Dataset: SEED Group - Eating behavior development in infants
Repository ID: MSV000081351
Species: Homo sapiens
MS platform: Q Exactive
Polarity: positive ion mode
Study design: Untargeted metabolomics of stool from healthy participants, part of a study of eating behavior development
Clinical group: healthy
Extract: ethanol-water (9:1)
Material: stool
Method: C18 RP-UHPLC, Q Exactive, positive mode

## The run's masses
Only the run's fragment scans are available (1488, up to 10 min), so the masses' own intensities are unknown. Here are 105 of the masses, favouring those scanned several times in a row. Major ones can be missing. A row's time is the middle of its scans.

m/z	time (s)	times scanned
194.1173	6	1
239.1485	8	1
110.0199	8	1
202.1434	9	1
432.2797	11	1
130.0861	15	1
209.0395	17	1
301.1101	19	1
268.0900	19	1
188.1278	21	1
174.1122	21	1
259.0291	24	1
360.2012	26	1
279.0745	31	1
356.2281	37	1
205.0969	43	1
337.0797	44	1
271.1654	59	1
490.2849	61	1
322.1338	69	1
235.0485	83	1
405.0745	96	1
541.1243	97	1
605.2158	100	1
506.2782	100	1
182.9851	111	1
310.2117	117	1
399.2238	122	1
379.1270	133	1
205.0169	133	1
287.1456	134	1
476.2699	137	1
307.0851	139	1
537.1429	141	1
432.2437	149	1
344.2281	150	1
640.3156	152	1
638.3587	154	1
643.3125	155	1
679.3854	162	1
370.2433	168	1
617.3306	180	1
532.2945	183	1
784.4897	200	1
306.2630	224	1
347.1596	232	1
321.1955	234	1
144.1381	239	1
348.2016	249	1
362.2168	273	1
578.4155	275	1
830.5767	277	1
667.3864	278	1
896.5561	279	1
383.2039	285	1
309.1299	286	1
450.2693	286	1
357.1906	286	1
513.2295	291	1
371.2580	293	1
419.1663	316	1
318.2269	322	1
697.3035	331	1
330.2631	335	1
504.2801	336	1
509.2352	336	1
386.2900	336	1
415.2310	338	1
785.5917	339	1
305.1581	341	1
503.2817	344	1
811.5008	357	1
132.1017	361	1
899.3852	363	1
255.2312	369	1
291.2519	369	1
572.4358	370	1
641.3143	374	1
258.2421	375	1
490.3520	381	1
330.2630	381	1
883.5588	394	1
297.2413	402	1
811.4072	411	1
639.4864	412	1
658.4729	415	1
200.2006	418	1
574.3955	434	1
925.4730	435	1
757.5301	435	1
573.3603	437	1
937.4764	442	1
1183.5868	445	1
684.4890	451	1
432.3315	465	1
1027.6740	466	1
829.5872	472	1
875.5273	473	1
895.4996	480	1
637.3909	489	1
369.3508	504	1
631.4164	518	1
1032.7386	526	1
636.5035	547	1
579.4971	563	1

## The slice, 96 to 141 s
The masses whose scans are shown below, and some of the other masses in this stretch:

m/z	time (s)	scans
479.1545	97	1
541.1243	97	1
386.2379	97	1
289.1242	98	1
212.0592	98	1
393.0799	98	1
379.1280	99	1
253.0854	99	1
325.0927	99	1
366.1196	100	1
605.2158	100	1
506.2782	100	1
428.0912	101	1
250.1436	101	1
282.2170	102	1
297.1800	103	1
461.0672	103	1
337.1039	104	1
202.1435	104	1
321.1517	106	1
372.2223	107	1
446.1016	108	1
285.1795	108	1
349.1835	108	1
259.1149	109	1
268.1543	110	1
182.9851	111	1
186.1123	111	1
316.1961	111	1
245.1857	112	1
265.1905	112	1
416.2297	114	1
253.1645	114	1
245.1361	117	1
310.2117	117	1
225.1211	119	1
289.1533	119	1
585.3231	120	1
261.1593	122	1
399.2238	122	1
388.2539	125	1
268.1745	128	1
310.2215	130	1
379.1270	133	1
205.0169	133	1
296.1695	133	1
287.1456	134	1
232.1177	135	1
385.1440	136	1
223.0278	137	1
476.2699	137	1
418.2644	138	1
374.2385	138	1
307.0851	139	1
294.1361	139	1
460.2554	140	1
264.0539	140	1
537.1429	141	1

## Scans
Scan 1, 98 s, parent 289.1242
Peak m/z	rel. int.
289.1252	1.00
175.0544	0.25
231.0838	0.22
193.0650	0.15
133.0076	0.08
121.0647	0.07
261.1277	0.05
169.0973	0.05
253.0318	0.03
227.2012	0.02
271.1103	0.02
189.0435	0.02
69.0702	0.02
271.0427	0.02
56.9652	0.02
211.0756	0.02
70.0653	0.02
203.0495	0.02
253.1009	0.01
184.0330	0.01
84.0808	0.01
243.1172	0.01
Best ion formula, uncertain: C11H22NaO7+. Another ion of the same compound would help confirm this.

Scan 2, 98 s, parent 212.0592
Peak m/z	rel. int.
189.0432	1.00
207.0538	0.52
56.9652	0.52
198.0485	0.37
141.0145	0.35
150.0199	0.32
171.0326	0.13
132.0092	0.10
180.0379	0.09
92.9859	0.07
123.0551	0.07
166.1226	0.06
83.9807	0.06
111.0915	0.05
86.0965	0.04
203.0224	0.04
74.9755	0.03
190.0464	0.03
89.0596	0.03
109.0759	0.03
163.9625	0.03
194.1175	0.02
Low-mass fragments fit 123.0551 C6H7N2O+, 111.0915 C6H11N2+.

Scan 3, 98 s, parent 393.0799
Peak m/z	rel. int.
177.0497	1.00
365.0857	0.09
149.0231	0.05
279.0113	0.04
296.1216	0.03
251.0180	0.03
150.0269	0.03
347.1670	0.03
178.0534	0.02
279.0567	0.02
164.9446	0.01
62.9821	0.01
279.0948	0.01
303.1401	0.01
Tentative formulas, best first: C12H18N4O9P+, score 0.37.

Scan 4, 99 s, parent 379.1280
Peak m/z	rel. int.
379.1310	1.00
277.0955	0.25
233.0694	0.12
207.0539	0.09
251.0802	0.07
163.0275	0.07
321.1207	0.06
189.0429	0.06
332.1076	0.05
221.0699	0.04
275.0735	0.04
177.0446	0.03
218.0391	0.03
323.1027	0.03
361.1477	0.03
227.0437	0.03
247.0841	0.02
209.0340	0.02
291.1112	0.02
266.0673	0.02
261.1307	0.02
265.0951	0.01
Reads as metal adduct ion. (p = 0.52)

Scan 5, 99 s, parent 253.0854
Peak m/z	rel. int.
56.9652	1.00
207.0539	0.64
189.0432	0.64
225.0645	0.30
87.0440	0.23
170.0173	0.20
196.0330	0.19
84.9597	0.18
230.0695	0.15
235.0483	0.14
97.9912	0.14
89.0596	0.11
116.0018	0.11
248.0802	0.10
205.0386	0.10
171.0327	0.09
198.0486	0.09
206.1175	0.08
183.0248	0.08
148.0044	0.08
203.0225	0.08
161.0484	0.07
Likely calcium adduct ion: CaC10H17N2O3+. (p = 0.61)

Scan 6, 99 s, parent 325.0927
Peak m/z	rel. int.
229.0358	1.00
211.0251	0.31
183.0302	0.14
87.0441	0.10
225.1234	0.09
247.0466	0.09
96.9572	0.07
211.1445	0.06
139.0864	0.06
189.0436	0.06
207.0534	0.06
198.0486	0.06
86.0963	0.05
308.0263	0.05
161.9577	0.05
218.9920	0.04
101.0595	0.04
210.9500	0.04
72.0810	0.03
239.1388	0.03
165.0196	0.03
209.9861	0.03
Best ion formula, uncertain: C16H13N4O4+. (p = 0.59).
Annotated peaks:
- 247.0466 = C10H7N4O4+ (C6H6 lost)
- 87.0441 = C4H7O2+

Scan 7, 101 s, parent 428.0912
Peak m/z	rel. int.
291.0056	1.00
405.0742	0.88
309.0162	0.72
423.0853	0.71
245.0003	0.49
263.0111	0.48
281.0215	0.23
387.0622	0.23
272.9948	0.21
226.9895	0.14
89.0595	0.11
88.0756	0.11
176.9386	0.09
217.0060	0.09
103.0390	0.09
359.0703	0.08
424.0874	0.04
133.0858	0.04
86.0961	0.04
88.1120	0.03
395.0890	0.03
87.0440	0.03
Low-mass fragments fit 103.0390 C4H7O3+, 89.0595 C4H9O2+, 88.0756 C4H10NO+.

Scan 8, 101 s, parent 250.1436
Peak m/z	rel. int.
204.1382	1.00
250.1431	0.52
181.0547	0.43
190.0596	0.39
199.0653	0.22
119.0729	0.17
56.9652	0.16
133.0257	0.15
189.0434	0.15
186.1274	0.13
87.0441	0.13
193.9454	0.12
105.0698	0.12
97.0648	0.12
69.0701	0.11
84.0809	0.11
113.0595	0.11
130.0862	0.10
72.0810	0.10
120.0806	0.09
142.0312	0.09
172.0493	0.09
Ion formula C14H20NO3+; adduct and structure open. (p = 1.00).
Annotated peaks:
- 250.1431 = C14H20NO3+ (precursor)
- 204.1382 = C13H18NO+ (CH2O2 lost)
- 186.1274 = C13H16N+ (CH2O2 + H2O lost)
- 130.0862 = C6H12NO2+
- 120.0806 = C8H10N+
- 119.0729 = C8H9N+•
- 113.0595 = C6H9O2+
- 105.0698 = C8H9+
- 97.0648 = C6H9O+
- 87.0441 = C4H7O2+
- 84.0809 = C5H10N+
- 72.0810 = C4H10N+
- 69.0701 = C5H9+

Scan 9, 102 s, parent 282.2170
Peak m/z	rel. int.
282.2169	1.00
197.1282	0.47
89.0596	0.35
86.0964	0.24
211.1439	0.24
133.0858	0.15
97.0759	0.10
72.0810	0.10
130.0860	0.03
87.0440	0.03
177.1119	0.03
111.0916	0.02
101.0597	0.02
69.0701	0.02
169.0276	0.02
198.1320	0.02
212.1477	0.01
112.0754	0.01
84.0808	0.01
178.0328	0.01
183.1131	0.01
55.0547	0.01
Low-mass fragments fit 130.0860 C6H12NO2+, 97.0759 C5H9N2+, 89.0596 C4H9O2+, 87.0440 C4H7O2+, 86.0964 C5H12N+, 72.0810 C4H10N+. Commonly read as 89.0596 (polyethylene glycol unit), 86.0964 (leucine or isoleucine immonium), though other structures fit.

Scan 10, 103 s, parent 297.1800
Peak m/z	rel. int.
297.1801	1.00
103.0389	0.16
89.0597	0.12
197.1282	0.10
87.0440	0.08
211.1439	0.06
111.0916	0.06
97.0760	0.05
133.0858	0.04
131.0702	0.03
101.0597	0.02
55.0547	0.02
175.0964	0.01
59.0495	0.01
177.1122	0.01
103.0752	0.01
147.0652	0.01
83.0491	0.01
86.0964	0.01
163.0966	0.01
Best ion formula, uncertain: C15H25N2O4+. Another ion of the same compound would help confirm this. (p = 0.66).
Annotated peaks:
- 297.1801 = C15H25N2O4+ (precursor)
- 211.1439 = C11H19N2O2+ (C4H6O2 lost)
- 197.1282 = C10H17N2O2+
- 175.0964 = C8H15O4+
- 163.0966 = C7H15O4+
- 147.0652 = C6H11O4+
- 131.0702 = C6H11O3+
- 111.0916 = C6H11N2+
- 103.0752 = C5H11O2+
- 103.0389 = C4H7O3+
- 101.0597 = C5H9O2+
- 97.0760 = C5H9N2+
- 87.0440 = C4H7O2+
- 86.0964 = C5H12N+
- 83.0491 = C5H7O+
- 59.0495 = C3H7O+
- 55.0547 = C4H7+

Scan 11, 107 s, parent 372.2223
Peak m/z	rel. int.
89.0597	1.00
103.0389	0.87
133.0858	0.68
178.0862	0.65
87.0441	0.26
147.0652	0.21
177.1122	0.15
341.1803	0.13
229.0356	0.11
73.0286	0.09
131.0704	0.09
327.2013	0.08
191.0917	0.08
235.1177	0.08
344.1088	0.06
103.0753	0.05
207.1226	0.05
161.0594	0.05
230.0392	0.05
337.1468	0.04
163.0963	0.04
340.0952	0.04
Ion formula C15H34NO9+; adduct and structure open. (p = 0.95).
Annotated peaks:
- 341.1803 = C14H29O9+ (CH5N lost)
- 327.2013 = C14H31O8+ (CH3NO lost)
- 207.1226 = C9H19O5+
- 191.0917 = C8H15O5+
- 178.0862 = C10H12NO2+
- 177.1122 = C8H17O4+
- 163.0963 = C7H15O4+
- 161.0594 = C10H9O2+
- 147.0652 = C6H11O4+
- 131.0704 = C6H11O3+
- 103.0753 = C5H11O2+
- 103.0389 = C4H7O3+
- 89.0597 = C4H9O2+
- 87.0441 = C4H7O2+
- 73.0286 = C3H5O2+

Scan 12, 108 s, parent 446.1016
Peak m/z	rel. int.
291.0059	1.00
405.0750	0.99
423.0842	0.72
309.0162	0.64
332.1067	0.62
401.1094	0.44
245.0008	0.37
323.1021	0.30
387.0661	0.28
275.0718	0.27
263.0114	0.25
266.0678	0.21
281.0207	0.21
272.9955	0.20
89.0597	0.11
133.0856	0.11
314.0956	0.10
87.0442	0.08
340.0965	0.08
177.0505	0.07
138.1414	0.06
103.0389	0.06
Low-mass fragments fit 103.0389 C4H7O3+, 89.0597 C4H9O2+, 87.0442 C4H7O2+.

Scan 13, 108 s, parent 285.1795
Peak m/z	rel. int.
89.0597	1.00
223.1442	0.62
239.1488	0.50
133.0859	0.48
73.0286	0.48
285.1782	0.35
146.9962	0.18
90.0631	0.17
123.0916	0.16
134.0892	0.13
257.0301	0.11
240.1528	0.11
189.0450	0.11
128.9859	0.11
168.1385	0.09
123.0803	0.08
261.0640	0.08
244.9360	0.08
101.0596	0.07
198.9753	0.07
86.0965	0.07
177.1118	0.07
Low-mass fragments fit 168.1385 C10H18NO+, 123.0916 C7H11N2+, 123.0803 C8H11O+, 101.0596 C5H9O2+, 89.0597 C4H9O2+, 86.0965 C5H12N+, 73.0286 C3H5O2+. Commonly read as 89.0597 (polyethylene glycol unit), though other structures fit.

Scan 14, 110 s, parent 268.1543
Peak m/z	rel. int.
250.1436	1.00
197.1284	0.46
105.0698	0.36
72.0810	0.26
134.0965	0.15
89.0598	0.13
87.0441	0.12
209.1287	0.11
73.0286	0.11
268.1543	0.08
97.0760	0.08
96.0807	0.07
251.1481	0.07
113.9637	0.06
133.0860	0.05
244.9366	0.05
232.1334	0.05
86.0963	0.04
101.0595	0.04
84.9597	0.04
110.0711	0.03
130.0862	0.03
Ion formula C14H22NO4+; adduct and structure open. (p = 0.97).
Annotated peaks:
- 268.1543 = C14H22NO4+ (precursor)
- 250.1436 = C14H20NO3+ (H2O lost)
- 232.1334 = C14H18NO2+ (2 H2O lost)
- 134.0965 = C9H12N+
- 105.0698 = C8H9+
- 101.0595 = C5H9O2+
- 96.0807 = C6H10N+
- 87.0441 = C4H7O2+
- 86.0963 = C5H12N+
- 73.0286 = C3H5O2+
- 72.0810 = C4H10N+

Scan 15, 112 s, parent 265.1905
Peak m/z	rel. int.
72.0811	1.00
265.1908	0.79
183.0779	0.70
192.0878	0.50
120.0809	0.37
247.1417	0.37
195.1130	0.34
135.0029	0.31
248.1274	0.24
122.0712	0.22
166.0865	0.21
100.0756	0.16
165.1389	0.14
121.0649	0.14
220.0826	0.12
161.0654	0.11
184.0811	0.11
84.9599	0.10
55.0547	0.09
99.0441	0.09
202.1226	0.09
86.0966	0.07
Best ion formula, uncertain: C15H25N2O2+.

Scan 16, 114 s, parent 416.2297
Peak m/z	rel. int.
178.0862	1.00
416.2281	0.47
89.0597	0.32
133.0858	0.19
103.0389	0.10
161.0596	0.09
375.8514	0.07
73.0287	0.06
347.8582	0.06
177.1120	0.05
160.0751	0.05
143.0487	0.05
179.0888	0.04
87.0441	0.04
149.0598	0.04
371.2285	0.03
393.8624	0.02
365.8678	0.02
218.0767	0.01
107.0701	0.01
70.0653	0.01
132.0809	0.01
Low-mass fragments fit 103.0389 C4H7O3+, 89.0597 C4H9O2+, 73.0287 C3H5O2+. Commonly read as 89.0597 (polyethylene glycol unit), though other structures fit.

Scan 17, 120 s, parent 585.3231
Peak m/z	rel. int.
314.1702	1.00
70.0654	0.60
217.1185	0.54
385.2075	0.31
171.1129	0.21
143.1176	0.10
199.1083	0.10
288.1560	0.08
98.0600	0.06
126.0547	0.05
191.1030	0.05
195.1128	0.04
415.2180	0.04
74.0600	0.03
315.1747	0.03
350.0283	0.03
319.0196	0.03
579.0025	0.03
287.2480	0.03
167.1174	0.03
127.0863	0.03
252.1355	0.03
C26H45N6O9+; most likely C26H44N6O9 as [M+H]+. No structure assigned. (p = 0.98).
Annotated peaks:
- 385.2075 = C17H29N4O6+
- 314.1702 = C14H24N3O5+
- 288.1560 = C12H22N3O5+
- 199.1083 = C9H15N2O3+
- 195.1128 = C10H15N2O2+
- 171.1129 = C8H15N2O2+
- 143.1176 = C7H15N2O+
- 126.0547 = C6H8NO2+
- 98.0600 = C5H8NO+
- 70.0654 = C4H8N+

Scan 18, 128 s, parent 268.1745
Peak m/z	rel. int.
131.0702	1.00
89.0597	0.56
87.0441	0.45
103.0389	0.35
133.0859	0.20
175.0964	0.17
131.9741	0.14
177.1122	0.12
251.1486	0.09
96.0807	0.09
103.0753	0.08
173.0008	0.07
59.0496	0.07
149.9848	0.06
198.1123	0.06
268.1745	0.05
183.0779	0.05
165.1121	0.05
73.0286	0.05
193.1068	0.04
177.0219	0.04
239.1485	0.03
C11H26NO6+; most likely C11H22O6 as [M+NH4]+. No structure assigned. (p = 0.91).
Ranked candidates for C11H22O6 [M+NH4]+:
- COCCOCCOCCOCCOCC=O (0.21)
- methyl 3-[2-[2-(2-methoxyethoxy)ethoxy]ethoxy]propanoate, COCCOCCOCCOCCC(=O)OC (0.14)
- other (0.65)
Annotated peaks:
- 268.1745 = C11H26NO6+ (precursor)
- 251.1486 = C11H23O6+ (NH3 lost)
- 198.1123 = C10H16NO3+
- 193.1068 = C8H17O5+ (C3H9NO lost)
- 177.1122 = C8H17O4+ (C3H9NO2 lost)
- 175.0964 = C8H15O4+
- 165.1121 = C7H17O4+
- 131.0702 = C6H11O3+
- 103.0753 = C5H11O2+
- 103.0389 = C4H7O3+
- 89.0597 = C4H9O2+
- 87.0441 = C4H7O2+
- 73.0286 = C3H5O2+
- 59.0496 = C3H7O+

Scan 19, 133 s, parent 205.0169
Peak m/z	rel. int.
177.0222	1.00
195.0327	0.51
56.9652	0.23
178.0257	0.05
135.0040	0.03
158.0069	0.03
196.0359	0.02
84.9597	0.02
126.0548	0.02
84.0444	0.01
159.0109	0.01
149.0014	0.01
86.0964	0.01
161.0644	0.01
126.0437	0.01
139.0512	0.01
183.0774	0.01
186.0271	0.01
Likely calcium adduct ion: CaC9H9O3+. (p = 0.69)

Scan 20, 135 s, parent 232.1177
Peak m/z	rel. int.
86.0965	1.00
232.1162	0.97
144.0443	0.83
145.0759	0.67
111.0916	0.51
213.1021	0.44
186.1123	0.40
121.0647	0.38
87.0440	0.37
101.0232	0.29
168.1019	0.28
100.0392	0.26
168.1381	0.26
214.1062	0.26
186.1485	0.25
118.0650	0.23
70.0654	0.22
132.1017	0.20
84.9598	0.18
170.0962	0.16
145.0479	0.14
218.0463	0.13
C10H18NO5+; most likely C10H17NO5 as [M+H]+. No structure assigned. (p = 0.80). Class: Carboxylic acids and derivatives.
Ranked candidates for C10H17NO5 [M+H]+:
- 2-(3-carboxypropanoylamino)-3-methylpentanoic acid, CCC(C)C(NC(=O)CCC(=O)O)C(=O)O (0.43)
- N-succinyl-leucine, CC(C)CC(NC(=O)CCC(=O)O)C(=O)O (0.25)
- other (0.32)
Annotated peaks:
- 232.1162 = C10H18NO5+ (precursor)
- 214.1062 = C10H16NO4+ (H2O lost)
- 186.1123 = C9H16NO3+ (CH2O2 lost)
- 168.1019 = C9H14NO2+ (CH2O2 + H2O lost)
- 144.0443 = C9H6NO+
- 132.1017 = C6H14NO2+
- 121.0647 = C8H9O+
- 118.0650 = C8H8N+
- 101.0232 = C4H5O3+
- 100.0392 = C4H6NO2+
- 87.0440 = C4H7O2+
- 86.0965 = C5H12N+
- 70.0654 = C4H8N+

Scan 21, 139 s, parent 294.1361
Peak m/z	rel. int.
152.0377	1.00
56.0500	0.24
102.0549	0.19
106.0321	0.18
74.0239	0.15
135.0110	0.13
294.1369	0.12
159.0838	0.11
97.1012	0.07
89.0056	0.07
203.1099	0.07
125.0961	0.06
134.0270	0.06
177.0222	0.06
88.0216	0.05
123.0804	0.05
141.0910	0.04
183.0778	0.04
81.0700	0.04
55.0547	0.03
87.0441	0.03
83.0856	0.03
Ion formula C12H24NO5S+; adduct and structure open. (p = 0.97).
Annotated peaks:
- 294.1369 = C12H24NO5S+ (precursor)
- 203.1099 = C10H19O2S+ (C2H5NO3 lost)
- 177.0222 = C6H9O4S+
- 159.0838 = C8H15OS+
- 152.0377 = C4H10NO3S+
- 141.0910 = C8H13O2+
- 135.0110 = C4H7O3S+
- 134.0270 = C4H8NO2S+
- 125.0961 = C8H13O+
- 123.0804 = C8H11O+
- 106.0321 = C3H8NOS+
- 102.0549 = C4H8NO2+
- 97.1012 = C7H13+
- 89.0056 = C3H5OS+
- 88.0216 = C3H6NS+
- 74.0239 = C2H4NO2+
- 56.0500 = C3H6N+

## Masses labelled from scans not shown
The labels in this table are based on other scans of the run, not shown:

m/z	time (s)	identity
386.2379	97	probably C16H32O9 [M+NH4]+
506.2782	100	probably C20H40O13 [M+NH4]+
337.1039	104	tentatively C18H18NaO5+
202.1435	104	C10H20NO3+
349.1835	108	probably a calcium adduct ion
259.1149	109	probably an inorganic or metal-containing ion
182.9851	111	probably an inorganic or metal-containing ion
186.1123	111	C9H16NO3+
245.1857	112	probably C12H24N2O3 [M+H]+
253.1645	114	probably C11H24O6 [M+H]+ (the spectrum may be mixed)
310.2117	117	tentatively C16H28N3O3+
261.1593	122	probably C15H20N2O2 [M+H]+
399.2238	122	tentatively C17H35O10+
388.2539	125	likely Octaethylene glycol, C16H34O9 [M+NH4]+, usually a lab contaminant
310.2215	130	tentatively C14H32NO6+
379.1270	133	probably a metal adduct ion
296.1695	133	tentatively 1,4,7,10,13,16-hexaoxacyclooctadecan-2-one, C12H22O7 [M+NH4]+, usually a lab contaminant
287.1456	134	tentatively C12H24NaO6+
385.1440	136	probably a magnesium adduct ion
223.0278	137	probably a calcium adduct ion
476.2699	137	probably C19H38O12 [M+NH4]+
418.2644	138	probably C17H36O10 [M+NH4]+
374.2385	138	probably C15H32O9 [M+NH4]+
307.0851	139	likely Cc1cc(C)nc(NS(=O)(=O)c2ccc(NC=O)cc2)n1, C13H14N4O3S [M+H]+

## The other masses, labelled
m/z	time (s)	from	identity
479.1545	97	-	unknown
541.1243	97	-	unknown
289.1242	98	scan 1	tentatively C11H22NaO7+
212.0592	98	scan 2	unknown
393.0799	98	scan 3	unknown
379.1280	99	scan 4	probably a metal adduct ion
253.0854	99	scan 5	probably a calcium adduct ion
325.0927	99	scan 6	tentatively C16H13N4O4+
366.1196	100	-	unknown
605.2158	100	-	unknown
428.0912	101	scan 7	unknown
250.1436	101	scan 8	C14H20NO3+
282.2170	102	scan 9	unknown
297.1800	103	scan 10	tentatively C15H25N2O4+
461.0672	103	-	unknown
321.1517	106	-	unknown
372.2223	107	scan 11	C15H34NO9+
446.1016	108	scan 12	unknown
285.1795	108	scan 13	unknown
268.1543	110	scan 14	C14H22NO4+
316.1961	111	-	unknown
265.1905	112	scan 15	tentatively C15H25N2O2+
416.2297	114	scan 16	unknown
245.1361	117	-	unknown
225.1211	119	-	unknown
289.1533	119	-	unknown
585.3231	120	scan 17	probably C26H44N6O9 [M+H]+
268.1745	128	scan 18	probably C11H22O6 [M+NH4]+
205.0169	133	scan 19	probably a calcium adduct ion
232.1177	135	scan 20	probably C10H17NO5 [M+H]+
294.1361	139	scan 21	C12H24NO5S+
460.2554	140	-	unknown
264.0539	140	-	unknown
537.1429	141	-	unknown